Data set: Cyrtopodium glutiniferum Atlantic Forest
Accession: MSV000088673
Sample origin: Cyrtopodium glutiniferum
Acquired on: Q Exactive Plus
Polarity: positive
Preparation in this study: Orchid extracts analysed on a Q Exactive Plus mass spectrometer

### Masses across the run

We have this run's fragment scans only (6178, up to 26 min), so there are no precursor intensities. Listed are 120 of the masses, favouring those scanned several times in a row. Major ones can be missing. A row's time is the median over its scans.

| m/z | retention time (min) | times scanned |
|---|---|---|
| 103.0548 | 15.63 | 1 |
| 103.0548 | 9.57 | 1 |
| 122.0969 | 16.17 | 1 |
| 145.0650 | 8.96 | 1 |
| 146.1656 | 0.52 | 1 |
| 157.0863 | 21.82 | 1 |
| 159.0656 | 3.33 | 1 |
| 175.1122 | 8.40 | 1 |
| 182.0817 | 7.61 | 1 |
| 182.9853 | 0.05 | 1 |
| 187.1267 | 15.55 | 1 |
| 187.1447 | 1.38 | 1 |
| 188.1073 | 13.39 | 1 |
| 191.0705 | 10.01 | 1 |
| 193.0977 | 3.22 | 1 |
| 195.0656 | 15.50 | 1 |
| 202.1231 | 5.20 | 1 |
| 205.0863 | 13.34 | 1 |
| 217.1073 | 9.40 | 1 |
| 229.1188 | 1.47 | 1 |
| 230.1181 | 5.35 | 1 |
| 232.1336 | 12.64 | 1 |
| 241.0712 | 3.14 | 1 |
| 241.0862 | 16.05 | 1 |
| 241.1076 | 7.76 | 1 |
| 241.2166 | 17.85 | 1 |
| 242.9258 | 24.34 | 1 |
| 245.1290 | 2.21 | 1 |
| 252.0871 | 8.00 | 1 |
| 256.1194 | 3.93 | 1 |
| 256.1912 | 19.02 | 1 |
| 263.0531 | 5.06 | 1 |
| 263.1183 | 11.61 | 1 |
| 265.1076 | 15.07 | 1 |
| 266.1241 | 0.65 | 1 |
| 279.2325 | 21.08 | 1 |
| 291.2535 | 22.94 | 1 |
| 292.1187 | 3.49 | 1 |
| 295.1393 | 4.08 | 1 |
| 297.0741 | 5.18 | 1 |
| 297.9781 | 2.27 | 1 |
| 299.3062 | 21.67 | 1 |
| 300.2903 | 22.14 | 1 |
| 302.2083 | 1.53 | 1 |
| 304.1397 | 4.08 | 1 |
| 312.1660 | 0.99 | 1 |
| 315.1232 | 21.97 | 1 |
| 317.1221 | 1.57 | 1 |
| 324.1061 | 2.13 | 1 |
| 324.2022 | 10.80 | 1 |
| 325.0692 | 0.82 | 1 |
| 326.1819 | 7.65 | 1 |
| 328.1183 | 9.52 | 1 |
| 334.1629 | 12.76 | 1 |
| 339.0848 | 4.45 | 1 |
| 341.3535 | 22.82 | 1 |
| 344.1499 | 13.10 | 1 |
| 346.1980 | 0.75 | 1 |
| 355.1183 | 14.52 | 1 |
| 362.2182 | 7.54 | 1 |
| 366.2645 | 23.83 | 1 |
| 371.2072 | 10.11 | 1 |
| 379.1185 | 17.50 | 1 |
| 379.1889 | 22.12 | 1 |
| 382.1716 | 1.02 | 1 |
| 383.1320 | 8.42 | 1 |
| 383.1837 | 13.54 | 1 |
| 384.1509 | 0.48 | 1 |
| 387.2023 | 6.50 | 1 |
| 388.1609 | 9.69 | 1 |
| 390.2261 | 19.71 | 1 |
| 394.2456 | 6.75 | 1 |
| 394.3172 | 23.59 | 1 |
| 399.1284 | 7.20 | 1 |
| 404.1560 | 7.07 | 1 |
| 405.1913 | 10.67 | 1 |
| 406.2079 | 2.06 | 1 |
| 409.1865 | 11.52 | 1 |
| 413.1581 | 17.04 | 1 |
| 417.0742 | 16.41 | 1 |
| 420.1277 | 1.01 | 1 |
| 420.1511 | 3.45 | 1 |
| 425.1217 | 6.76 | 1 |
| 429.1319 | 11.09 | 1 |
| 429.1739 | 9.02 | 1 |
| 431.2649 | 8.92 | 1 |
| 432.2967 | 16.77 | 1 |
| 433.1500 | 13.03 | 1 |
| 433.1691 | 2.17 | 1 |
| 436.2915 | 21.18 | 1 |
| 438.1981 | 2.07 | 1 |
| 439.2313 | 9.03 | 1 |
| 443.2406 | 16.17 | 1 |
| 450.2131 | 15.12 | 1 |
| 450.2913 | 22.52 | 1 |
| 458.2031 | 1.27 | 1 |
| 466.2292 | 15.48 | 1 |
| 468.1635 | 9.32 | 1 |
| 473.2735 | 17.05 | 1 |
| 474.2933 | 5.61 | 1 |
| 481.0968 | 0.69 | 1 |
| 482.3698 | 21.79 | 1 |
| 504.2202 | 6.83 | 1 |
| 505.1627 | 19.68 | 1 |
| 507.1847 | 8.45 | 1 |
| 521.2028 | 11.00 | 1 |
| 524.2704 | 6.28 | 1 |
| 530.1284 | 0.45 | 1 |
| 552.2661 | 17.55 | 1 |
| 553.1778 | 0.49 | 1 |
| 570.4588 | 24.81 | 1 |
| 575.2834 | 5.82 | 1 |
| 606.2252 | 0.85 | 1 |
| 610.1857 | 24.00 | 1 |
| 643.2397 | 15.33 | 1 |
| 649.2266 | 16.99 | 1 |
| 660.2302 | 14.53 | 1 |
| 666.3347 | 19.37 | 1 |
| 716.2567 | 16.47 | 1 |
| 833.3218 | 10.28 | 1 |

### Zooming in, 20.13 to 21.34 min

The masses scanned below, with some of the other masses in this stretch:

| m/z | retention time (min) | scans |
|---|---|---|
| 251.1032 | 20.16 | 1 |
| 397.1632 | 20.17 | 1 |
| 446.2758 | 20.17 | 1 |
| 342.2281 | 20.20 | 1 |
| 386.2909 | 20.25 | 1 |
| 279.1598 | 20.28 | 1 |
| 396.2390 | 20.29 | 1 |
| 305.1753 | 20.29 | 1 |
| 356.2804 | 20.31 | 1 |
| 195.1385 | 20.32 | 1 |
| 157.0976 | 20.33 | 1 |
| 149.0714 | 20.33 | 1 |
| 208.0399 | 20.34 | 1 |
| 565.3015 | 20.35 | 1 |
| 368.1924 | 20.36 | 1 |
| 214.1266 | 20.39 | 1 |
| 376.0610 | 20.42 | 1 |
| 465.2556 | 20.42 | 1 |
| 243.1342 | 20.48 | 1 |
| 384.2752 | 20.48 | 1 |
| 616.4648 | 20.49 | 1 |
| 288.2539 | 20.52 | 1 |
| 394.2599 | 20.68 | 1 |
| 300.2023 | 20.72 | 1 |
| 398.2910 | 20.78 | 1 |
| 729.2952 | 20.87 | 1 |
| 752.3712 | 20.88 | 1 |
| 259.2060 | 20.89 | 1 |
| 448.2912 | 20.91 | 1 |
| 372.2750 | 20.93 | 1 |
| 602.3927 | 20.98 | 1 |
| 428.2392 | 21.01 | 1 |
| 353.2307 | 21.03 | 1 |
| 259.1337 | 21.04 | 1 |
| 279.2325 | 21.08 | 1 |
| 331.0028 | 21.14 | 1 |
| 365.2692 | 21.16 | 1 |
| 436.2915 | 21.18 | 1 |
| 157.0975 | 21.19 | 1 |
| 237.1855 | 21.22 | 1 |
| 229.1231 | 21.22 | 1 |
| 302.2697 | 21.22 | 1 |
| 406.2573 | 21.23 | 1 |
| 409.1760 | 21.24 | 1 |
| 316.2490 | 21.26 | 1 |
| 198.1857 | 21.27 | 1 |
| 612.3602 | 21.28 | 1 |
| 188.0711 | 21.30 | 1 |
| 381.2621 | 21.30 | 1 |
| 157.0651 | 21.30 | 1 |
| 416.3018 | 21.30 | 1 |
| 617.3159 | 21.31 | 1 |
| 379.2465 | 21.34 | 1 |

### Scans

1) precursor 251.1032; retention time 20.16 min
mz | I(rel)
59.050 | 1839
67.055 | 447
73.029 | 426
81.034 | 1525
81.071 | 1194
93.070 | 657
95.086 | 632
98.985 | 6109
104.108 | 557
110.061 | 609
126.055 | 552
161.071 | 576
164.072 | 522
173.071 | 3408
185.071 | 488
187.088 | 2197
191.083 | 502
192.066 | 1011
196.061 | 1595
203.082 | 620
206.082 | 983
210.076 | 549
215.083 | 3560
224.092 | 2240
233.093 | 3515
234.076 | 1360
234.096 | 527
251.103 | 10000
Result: Best ion formula, uncertain: C12H15N2O4+.
Structure candidates for C12H14N2O4 [M+H]+, most likely first:
- 10% 2-(furan-2-yl)-5-(2S,3S,4-trihydroxybutyl)pyrazine, OCC(O)C(O)Cc1cnc(-c2ccco2)cn1
- 10% 2-(furan-2-yl)-6-(2S,3S,4-trihydroxybutyl)pyrazine, OCC(O)C(O)Cc1cncc(-c2ccco2)n1
- 80% none of these
Peak assignments:
- 59.050 C3H7O+ loss of C9H8N2O3
- 67.055 C5H7+ loss of C7H8N2O4
- 73.029 C3H5O2+ loss of C9H10N2O2
- 81.034 C5H5O+ loss of C7H10N2O3
- 81.071 C6H9+ loss of C6H6N2O4
- 93.070 C7H9+ loss of C5H6N2O4
- 95.086 C7H11+ loss of C5H4N2O4
- 110.061 C6H8NO+ loss of C6H7NO3
- 126.055 C6H8NO2+ loss of C6H7NO2
- 161.071 C9H9N2O+ loss of C3H6O3
- 164.072 C9H10NO2+ loss of C3H5NO2
- 173.071 C10H9N2O+ loss of C2H6O3
- 187.088 C11H11N2O+ loss of CH2O2 + H2O
- 191.083 C10H11N2O2+ loss of C2H4O2
- 192.066 C10H10NO3+ loss of C2H5NO
- 196.061 C9H10NO4+ loss of C3H5N
- 203.082 C11H11N2O2+ loss of CH4O2
- 206.082 C11H12NO3+ loss of CH3NO
- 215.083 C12H11N2O2+ loss of 2 H2O
- 224.092 C11H14NO4+ loss of HCN
- 233.093 C12H13N2O3+ loss of H2O
- 251.103 C12H15N2O4+ precursor

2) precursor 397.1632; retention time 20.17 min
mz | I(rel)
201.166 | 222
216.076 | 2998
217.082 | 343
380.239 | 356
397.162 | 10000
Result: [M+Na]+ of C21H26O6; best candidate, uncertain: C=CCc1cc(OC)c(OC(C)C(O)c2ccc(O)c(OC)c2)c(OC)c1.
Structure candidates for C21H26O6 [M+Na]+, most likely first:
- 55% C=CCc1cc(OC)c(OC(C)C(O)c2ccc(O)c(OC)c2)c(OC)c1
- 10% C=CCc1cc(OC)c(OC(C)C(O)c2cc(O)cc(OC)c2)c(OC)c1
- 3% C=CCc1cc(OC)c(OC(CO)Cc2ccc(O)c(OC)c2)c(OC)c1 (in silico)
- 32% none of these
Peak assignments:
- 216.076 C11H13NaO3+•
- 397.162 C21H26NaO6+ precursor

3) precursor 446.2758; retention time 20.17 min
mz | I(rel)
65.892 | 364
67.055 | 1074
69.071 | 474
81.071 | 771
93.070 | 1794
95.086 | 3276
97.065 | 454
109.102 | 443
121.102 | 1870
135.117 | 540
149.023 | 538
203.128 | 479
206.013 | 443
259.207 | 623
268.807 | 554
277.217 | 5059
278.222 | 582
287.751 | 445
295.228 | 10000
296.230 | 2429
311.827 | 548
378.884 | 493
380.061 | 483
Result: Likely formula C22H36O8 ([M+NH4]+, ion C22H40NO8+).
Peak assignments:
- 67.055 C5H7+
- 69.071 C5H9+
- 81.071 C6H9+
- 93.070 C7H9+
- 95.086 C7H11+
- 97.065 C6H9O+
- 109.102 C8H13+
- 121.102 C9H13+
- 135.117 C10H15+
- 203.128 C10H19O4+
- 277.217 C18H29O2+ loss of C4H11NO6
- 295.228 C18H31O3+ loss of C4H9NO5

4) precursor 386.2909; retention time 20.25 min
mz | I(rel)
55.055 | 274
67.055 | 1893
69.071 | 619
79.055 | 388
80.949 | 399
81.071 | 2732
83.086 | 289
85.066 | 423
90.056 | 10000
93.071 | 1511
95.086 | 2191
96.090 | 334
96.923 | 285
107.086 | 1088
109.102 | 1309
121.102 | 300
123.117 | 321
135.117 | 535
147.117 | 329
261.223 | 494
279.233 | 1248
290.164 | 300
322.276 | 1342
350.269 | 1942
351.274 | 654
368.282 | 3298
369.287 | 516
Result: Tentatively the lipid FA 18:1;O2 amide of alanine (C21H39NO5, [M+H]+).
Peak assignments:
- 67.055 C5H7+
- 69.071 C5H9+
- 81.071 C6H9+
- 85.066 C5H9O+
- 90.056 C3H8NO2+
- 93.071 C7H9+
- 95.086 C7H11+
- 107.086 C8H11+
- 109.102 C8H13+
- 135.117 C10H15+
- 261.223 C18H29O+
- 279.233 C18H31O2+ loss of C3H9NO3
- 322.276 C20H36NO2+ loss of CH2O2 + H2O
- 368.282 C21H38NO4+ loss of H2O

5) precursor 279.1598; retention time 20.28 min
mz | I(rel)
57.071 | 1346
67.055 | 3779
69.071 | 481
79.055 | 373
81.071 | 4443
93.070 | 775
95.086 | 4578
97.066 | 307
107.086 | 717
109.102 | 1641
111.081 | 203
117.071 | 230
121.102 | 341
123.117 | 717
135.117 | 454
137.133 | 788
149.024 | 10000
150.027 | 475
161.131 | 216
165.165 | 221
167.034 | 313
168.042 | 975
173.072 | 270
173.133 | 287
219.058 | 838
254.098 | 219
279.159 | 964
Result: Likely formula C16H22O4 ([M+H]+, ion C16H23O4+).
Peak assignments:
- 57.071 C4H9+
- 67.055 C5H7+
- 69.071 C5H9+
- 81.071 C6H9+ loss of C10H14O4
- 93.070 C7H9+ loss of C9H14O4
- 95.086 C7H11+ loss of C9H12O4
- 107.086 C8H11+ loss of C8H12O4
- 109.102 C8H13+ loss of C8H10O4
- 123.117 C9H15+ loss of C7H8O4
- 135.117 C10H15+ loss of C6H8O4
- 137.133 C10H17+ loss of C6H6O4
- 149.024 C8H5O3+ loss of C8H18O
- 279.159 C16H23O4+ precursor

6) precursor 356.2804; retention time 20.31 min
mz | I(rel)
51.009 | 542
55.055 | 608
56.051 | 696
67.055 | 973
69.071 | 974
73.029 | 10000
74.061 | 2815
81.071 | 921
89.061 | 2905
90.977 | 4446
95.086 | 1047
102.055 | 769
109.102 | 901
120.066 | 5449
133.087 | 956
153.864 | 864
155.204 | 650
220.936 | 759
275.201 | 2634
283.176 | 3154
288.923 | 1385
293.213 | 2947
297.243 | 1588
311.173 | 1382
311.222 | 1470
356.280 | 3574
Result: The ion is C20H38NO4+.
Peak assignments:
- 55.055 C4H7+
- 56.051 C3H6N+
- 67.055 C5H7+
- 69.071 C5H9+
- 73.029 C3H5O2+
- 74.061 C3H8NO+
- 81.071 C6H9+
- 95.086 C7H11+
- 102.055 C4H8NO2+
- 109.102 C8H13+
- 120.066 C4H10NO3+
- 275.201 C18H27O2+
- 293.213 C18H29O3+
- 356.280 C20H38NO4+ precursor

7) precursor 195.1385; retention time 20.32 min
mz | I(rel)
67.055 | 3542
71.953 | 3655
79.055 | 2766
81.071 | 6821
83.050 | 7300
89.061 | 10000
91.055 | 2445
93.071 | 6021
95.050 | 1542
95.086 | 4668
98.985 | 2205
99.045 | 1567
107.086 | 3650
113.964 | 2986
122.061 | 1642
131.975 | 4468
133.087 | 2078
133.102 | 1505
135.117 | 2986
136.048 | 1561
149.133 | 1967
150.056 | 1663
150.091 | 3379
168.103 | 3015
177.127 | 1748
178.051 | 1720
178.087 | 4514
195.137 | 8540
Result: Precursor loses CH2O2 to 149.133, C2H4O2 to 135.117. By mass alone: 149.133 C11H17+, 135.117 C10H15+, 133.102 C10H13+, 122.061 C7H8NO+, 107.086 C8H11+, 99.045 C5H7O2+, 95.086 C7H11+, 95.050 C6H7O+, 93.071 C7H9+, 91.055 C7H7+, 89.061 C4H9O2+, 83.050 C5H7O+, 81.071 C6H9+, 79.055 C6H7+.

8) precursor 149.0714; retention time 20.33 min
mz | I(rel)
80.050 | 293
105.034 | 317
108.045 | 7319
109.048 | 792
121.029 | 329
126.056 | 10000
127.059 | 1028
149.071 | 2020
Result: Best ion formula, uncertain: C8H9N2O+. Much of the strong signal is not assigned to this ion.

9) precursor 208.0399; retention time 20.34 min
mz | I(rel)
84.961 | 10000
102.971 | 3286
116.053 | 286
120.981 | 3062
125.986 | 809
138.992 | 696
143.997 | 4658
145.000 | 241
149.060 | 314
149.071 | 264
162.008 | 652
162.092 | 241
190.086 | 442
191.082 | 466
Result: Likely calcium adduct ion: CaC7H10N3O2+.

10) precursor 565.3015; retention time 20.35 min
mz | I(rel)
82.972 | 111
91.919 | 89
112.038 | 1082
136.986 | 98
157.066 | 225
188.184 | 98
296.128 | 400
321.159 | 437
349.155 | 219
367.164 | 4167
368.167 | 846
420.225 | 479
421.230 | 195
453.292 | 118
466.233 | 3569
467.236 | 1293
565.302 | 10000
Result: Likely formula C29H42N4O6 ([M+Na]+, ion C29H42N4NaO6+).
Structure candidates for C29H42N4O6 [M+Na]+, most likely first:
- 9% CC(NC(=O)C(NC(=O)C=CC=Cc1ccccc1)C(C)C)C(=O)NC(C(=O)NC(C(=O)O)C(C)C)C(C)C (in silico)
- 4% Arthroamide, CC1NC(=O)C(C(C)C)NC(=O)CC(C=Cc2ccccc2)OC(=O)C(C(C)C)NC(=O)C(C(C)C)NC1=O
- 87% none of these
Peak assignments:
- 112.038 C3H7NNaO2+
- 157.066 C11H9O+
- 296.128 C16H19NNaO3+
- 321.159 C18H22N2NaO2+
- 349.155 C19H22N2NaO3+
- 420.225 C20H33N2NaO6+•
- 466.233 C24H33N3NaO5+ loss of C5H9NO
- 565.302 C29H42N4NaO6+ precursor

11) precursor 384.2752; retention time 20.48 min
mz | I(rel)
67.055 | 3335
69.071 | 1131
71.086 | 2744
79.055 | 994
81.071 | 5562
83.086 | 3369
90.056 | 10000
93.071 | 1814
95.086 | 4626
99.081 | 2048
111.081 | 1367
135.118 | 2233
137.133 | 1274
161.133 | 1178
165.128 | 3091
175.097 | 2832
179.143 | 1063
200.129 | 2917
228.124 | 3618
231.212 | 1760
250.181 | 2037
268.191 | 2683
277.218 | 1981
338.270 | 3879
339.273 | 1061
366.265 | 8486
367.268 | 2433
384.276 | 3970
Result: Likely formula C21H37NO5 ([M+H]+, ion C21H38NO5+). Class: Carboxylic acids and derivatives.
Peak assignments:
- 67.055 C5H7+
- 69.071 C5H9+
- 71.086 C5H11+
- 79.055 C6H7+
- 81.071 C6H9+
- 83.086 C6H11+
- 90.056 C3H8NO2+
- 93.071 C7H9+
- 95.086 C7H11+
- 99.081 C6H11O+
- 111.081 C7H11O+
- 135.118 C10H15+
- 137.133 C10H17+
- 161.133 C12H17+
- 165.128 C11H17O+
- 175.097 C8H15O4+
- 179.143 C12H19O+
- 200.129 C10H18NO3+ loss of C11H20O2
- 228.124 C11H18NO4+ loss of C10H20O
- 231.212 C17H27+ loss of C4H11NO5
- 250.181 C15H24NO2+ loss of C6H14O3
- 268.191 C15H26NO3+ loss of C6H12O2
- 277.218 C18H29O2+ loss of C3H9NO3
- 338.270 C20H36NO3+ loss of CH2O2
- 366.265 C21H36NO4+ loss of H2O
- 384.276 C21H38NO5+ precursor

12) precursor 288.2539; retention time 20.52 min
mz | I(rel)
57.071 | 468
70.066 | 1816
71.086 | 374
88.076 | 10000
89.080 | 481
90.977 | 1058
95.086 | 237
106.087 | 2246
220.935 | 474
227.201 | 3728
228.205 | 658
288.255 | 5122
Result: Neutral formula C16H33NO3 ([M+H]+); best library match Lauryl diethanolamide, SMILES CCCCCCCCCCCC(=O)N(CCO)CCO. Chain, branch and double-bond positions are not determined.
Peak assignments:
- 57.071 C4H9+
- 70.066 C4H8N+
- 71.086 C5H11+
- 88.076 C4H10NO+
- 95.086 C7H11+
- 106.087 C4H12NO2+ loss of C12H22O
- 227.201 C14H27O2+ loss of C2H7NO
- 288.255 C16H34NO3+ precursor

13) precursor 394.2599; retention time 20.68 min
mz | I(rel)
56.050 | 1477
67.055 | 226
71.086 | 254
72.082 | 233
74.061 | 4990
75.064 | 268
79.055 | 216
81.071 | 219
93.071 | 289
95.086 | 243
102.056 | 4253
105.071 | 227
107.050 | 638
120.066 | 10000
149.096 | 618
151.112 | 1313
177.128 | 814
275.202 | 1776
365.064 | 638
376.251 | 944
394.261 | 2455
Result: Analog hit: FA 18:3 amide of threonine | [M+H]+ | delta +13.9793 | +O -H2. That gives C22H35NO5 ([M+H]+). Most simply CH2 oxidized to a carbonyl, position undetermined. The scaffold is a hypothesis.
Peak assignments:
- 56.050 C3H6N+
- 67.055 C5H7+
- 72.082 C4H10N+
- 74.061 C3H8NO+
- 79.055 C6H7+
- 81.071 C6H9+
- 93.071 C7H9+
- 95.086 C7H11+
- 102.056 C4H8NO2+
- 105.071 C8H9+
- 107.050 C7H7O+
- 120.066 C4H10NO3+
- 149.096 C10H13O+
- 177.128 C12H17O+
- 275.202 C18H27O2+ loss of C4H9NO3
- 376.251 C22H34NO4+ loss of H2O
- 394.261 C22H36NO5+ precursor

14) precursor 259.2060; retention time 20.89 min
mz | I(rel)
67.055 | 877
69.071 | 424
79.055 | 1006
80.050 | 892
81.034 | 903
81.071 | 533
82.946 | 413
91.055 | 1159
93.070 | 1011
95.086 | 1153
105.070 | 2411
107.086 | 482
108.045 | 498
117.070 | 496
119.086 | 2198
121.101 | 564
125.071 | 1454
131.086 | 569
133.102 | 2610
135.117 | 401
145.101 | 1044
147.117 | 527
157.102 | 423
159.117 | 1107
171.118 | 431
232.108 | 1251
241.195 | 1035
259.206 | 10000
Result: The ion is C18H27O+.
Peak assignments:
- 67.055 C5H7+ loss of C13H20O
- 69.071 C5H9+ loss of C13H18O
- 79.055 C6H7+ loss of C12H20O
- 81.034 C5H5O+ loss of C13H22
- 81.071 C6H9+ loss of C12H18O
- 91.055 C7H7+ loss of C11H20O
- 93.070 C7H9+ loss of C11H18O
- 95.086 C7H11+ loss of C11H16O
- 105.070 C8H9+ loss of C10H18O
- 107.086 C8H11+ loss of C10H16O
- 117.070 C9H9+ loss of C9H18O
- 119.086 C9H11+ loss of C9H16O
- 121.101 C9H13+ loss of C9H14O
- 131.086 C10H11+ loss of C8H16O
- 133.102 C10H13+ loss of C8H14O
- 135.117 C10H15+ loss of C8H12O
- 145.101 C11H13+ loss of C7H14O
- 147.117 C11H15+ loss of C7H12O
- 157.102 C12H13+ loss of C6H14O
- 159.117 C12H15+ loss of C6H12O
- 171.118 C13H15+ loss of C5H12O
- 259.206 C18H27O+ precursor

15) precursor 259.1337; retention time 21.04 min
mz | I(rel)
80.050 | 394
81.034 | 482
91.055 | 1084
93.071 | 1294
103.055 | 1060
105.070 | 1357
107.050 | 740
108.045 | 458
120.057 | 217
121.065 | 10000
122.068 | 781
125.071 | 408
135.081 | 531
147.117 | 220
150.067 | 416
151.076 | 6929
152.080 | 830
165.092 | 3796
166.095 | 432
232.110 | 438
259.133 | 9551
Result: Likely formula C16H18O3 ([M+H]+, ion C16H19O3+). Class: Stilbenes.
Peak assignments:
- 81.034 C5H5O+ loss of C11H14O2
- 91.055 C7H7+ loss of C9H12O3
- 93.071 C7H9+ loss of C9H10O3
- 103.055 C8H7+ loss of C8H12O3
- 105.070 C8H9+ loss of C8H10O3
- 107.050 C7H7O+ loss of C9H12O2
- 121.065 C8H9O+ loss of C8H10O2
- 135.081 C9H11O+ loss of C7H8O2
- 151.076 C9H11O2+ loss of C7H8O
- 165.092 C10H13O2+ loss of C6H6O
- 259.133 C16H19O3+ precursor

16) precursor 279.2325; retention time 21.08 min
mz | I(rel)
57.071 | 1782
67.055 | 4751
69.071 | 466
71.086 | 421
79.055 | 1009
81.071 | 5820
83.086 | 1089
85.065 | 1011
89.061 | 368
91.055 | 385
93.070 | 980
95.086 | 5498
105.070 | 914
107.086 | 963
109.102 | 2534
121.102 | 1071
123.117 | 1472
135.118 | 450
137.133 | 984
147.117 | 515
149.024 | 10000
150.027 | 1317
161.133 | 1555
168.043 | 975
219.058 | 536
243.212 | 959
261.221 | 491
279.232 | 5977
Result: The ion is C18H31O2+.
Peak assignments:
- 57.071 C4H9+
- 67.055 C5H7+
- 69.071 C5H9+
- 71.086 C5H11+
- 79.055 C6H7+
- 81.071 C6H9+ loss of C12H22O2
- 83.086 C6H11+ loss of C12H20O2
- 85.065 C5H9O+ loss of C13H22O
- 93.070 C7H9+ loss of C11H22O2
- 95.086 C7H11+ loss of C11H20O2
- 105.070 C8H9+ loss of C10H22O2
- 107.086 C8H11+ loss of C10H20O2
- 109.102 C8H13+ loss of C10H18O2
- 121.102 C9H13+ loss of C9H18O2
- 123.117 C9H15+ loss of C9H16O2
- 135.118 C10H15+ loss of C8H16O2
- 137.133 C10H17+ loss of C8H14O2
- 147.117 C11H15+ loss of C7H16O2
- 161.133 C12H17+ loss of C6H14O2
- 243.212 C18H27+ loss of 2 H2O
- 279.232 C18H31O2+ precursor

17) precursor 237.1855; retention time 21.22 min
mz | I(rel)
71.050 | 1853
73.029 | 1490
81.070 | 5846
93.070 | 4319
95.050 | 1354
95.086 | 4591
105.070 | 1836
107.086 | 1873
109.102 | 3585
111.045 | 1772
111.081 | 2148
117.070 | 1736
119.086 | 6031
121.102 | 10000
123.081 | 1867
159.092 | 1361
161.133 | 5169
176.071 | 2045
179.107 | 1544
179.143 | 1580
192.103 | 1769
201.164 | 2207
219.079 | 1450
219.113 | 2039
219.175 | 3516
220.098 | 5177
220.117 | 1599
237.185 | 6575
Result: The ion is C15H25O2+.
Peak assignments:
- 71.050 C4H7O+ loss of C11H18O
- 73.029 C3H5O2+ loss of C12H20
- 81.070 C6H9+ loss of C9H16O2
- 93.070 C7H9+ loss of C8H16O2
- 95.050 C6H7O+ loss of C9H18O
- 95.086 C7H11+ loss of C8H14O2
- 105.070 C8H9+ loss of C7H16O2
- 107.086 C8H11+ loss of C7H14O2
- 109.102 C8H13+ loss of C7H12O2
- 111.045 C6H7O2+ loss of C9H18
- 111.081 C7H11O+ loss of C8H14O
- 117.070 C9H9+
- 119.086 C9H11+ loss of C6H14O2
- 121.102 C9H13+ loss of C6H12O2
- 123.081 C8H11O+ loss of C7H14O
- 161.133 C12H17+ loss of C3H8O2
- 179.143 C12H19O+ loss of C3H6O
- 219.175 C15H23O+ loss of H2O
- 237.185 C15H25O2+ precursor

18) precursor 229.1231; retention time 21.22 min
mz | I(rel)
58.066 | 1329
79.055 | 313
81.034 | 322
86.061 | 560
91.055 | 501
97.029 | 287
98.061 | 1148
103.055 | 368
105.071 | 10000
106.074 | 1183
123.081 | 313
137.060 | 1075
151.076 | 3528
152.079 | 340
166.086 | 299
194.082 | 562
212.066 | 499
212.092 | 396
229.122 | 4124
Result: Likely formula C15H16O2 ([M+H]+, ion C15H17O2+). Class: Stilbenes.
Structure candidates for C15H16O2 [M+H]+, most likely first:
- 29% COc1cc(O)cc(CCc2ccccc2)c1
- 71% none of these
Peak assignments:
- 91.055 C7H7+ loss of C8H10O2
- 105.071 C8H9+ loss of C7H8O2
- 137.060 C8H9O2+ loss of C7H8
- 151.076 C9H11O2+ loss of C6H6
- 229.122 C15H17O2+ precursor

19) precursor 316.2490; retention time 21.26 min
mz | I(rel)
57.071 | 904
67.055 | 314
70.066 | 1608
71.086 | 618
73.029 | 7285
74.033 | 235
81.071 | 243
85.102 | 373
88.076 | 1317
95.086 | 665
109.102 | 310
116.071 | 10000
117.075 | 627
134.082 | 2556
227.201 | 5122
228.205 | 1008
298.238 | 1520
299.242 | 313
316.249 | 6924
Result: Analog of Lauryl diethanolamide (CCCCCCCCCCCC(=O)N(CCO)CCO); mass difference +27.9949, +CO. Formula C17H33NO4, [M+H]+. The link is tentative.
Peak assignments:
- 57.071 C4H9+
- 67.055 C5H7+
- 70.066 C4H8N+
- 71.086 C5H11+
- 73.029 C3H5O2+
- 81.071 C6H9+
- 85.102 C6H13+
- 88.076 C4H10NO+
- 95.086 C7H11+
- 109.102 C8H13+
- 116.071 C5H10NO2+
- 134.082 C5H12NO3+ loss of C12H22O
- 227.201 C14H27O2+ loss of C3H7NO2
- 298.238 C17H32NO3+ loss of H2O
- 316.249 C17H34NO4+ precursor

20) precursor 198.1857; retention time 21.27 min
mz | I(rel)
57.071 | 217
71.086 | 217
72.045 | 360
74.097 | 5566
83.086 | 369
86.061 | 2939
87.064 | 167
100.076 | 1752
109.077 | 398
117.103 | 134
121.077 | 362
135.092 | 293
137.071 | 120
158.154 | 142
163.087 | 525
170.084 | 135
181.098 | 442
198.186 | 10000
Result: The ion is C12H24NO+.
Peak assignments:
- 72.045 C3H6NO+ loss of C9H18
- 74.097 C4H12N+ loss of C8H12O
- 83.086 C6H11+ loss of C6H13NO
- 86.061 C4H8NO+ loss of C8H16
- 100.076 C5H10NO+ loss of C7H14
- 198.186 C12H24NO+ precursor

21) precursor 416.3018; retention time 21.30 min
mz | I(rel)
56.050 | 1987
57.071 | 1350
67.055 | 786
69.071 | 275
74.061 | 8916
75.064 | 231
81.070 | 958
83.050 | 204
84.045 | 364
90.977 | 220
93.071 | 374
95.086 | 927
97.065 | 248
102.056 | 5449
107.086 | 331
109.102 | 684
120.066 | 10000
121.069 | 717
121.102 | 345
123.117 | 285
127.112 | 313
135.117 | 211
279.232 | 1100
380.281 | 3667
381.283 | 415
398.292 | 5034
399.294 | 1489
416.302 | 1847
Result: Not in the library, but it fragments like 3-hydroxyhexadecanoyl homoserine (CCCCCCCCCCCCCC(O)CC(=O)NC(CCO)C(=O)O) offset by +42.0106 = +C2H2O. Likely C22H41NO6, observed as [M+H]+. Treat the relationship as a lead only.
Peak assignments:
- 56.050 C3H6N+
- 57.071 C4H9+
- 67.055 C5H7+
- 69.071 C5H9+
- 74.061 C3H8NO+
- 81.070 C6H9+
- 84.045 C4H6NO+
- 93.071 C7H9+
- 95.086 C7H11+
- 97.065 C6H9O+
- 102.056 C4H8NO2+
- 107.086 C8H11+
- 109.102 C8H13+
- 120.066 C4H10NO3+
- 121.102 C9H13+
- 123.117 C9H15+
- 127.112 C8H15O+
- 135.117 C10H15+
- 380.281 C22H38NO4+ loss of 2 H2O
- 398.292 C22H40NO5+ loss of H2O
- 416.302 C22H42NO6+ precursor

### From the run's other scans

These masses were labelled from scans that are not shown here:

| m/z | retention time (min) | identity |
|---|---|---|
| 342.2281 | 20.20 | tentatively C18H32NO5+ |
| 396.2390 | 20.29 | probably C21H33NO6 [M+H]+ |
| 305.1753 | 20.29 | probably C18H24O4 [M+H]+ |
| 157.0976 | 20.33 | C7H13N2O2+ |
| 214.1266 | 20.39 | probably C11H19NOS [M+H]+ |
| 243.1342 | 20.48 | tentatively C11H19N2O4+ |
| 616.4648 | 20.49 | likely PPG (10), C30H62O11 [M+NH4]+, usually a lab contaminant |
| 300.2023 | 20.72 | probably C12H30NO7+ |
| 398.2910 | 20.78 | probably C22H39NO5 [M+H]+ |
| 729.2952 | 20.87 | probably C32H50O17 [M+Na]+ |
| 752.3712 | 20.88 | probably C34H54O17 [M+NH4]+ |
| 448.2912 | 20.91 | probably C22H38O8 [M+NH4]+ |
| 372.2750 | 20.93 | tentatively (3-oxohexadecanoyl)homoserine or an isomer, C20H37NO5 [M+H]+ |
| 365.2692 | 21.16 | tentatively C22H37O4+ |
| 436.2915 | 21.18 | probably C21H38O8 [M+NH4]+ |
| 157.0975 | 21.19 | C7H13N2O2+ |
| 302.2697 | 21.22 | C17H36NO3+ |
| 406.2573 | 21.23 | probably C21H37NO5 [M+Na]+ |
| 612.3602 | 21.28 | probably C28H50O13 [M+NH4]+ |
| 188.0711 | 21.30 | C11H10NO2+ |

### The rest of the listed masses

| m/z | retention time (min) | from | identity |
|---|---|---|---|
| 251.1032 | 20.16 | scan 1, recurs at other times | tentatively C12H15N2O4+ (perhaps background, or a peak's tail) |
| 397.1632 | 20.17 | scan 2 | tentatively C=CCc1cc(OC)c(OC(C)C(O)c2ccc(O)c(OC)c2)c(OC)c1, C21H26O6 [M+Na]+ |
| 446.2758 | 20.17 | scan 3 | probably C22H36O8 [M+NH4]+ |
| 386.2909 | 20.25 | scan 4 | tentatively FA 18:1;O2 amide of alanine, C21H39NO5 [M+H]+ |
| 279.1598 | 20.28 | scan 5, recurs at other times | probably C16H22O4 [M+H]+ (perhaps background, or a peak's tail) |
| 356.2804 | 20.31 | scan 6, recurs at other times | C20H38NO4+ (perhaps background, or a peak's tail) |
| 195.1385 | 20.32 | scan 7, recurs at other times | unlabelled (perhaps background, or a peak's tail) |
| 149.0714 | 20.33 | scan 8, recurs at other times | tentatively C8H9N2O+ (the spectrum may be mixed) (perhaps background, or a peak's tail) |
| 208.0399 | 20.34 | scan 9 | probably a calcium adduct ion |
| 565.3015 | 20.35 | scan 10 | probably C29H42N4O6 [M+Na]+ |
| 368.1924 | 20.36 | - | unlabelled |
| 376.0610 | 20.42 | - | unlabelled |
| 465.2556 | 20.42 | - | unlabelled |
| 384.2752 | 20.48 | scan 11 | probably C21H37NO5 [M+H]+ |
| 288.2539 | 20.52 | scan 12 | putatively Lauryl diethanolamide or an isomer, C16H33NO3 [M+H]+, usually a lab contaminant |
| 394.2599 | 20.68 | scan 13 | probably C22H35NO5 [M+H]+ |
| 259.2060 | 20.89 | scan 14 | C18H27O+ |
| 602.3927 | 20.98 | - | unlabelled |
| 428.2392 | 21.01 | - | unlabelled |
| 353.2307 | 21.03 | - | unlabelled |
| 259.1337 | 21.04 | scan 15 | probably C16H18O3 [M+H]+ |
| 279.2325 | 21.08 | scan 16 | C18H31O2+ |
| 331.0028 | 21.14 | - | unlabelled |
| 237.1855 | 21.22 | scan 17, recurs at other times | C15H25O2+ (perhaps background, or a peak's tail) |
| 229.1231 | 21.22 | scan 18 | probably C15H16O2 [M+H]+ |
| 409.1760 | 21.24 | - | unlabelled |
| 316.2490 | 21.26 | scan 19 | probably C17H33NO4 [M+H]+ |
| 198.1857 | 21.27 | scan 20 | C12H24NO+ |
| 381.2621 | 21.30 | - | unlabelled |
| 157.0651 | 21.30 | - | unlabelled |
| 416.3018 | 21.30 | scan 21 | probably C22H41NO6 [M+H]+ |
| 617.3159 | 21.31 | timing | probably [M+Na]+ of the molecule that gives 612.3602 (C28H50O13) |
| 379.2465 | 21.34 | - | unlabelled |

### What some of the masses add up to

- At 21.28 min, 2 masses probably come from one molecule, C28H50O13: 612.3602 [M+NH4]+ and 617.3159 [M+Na]+.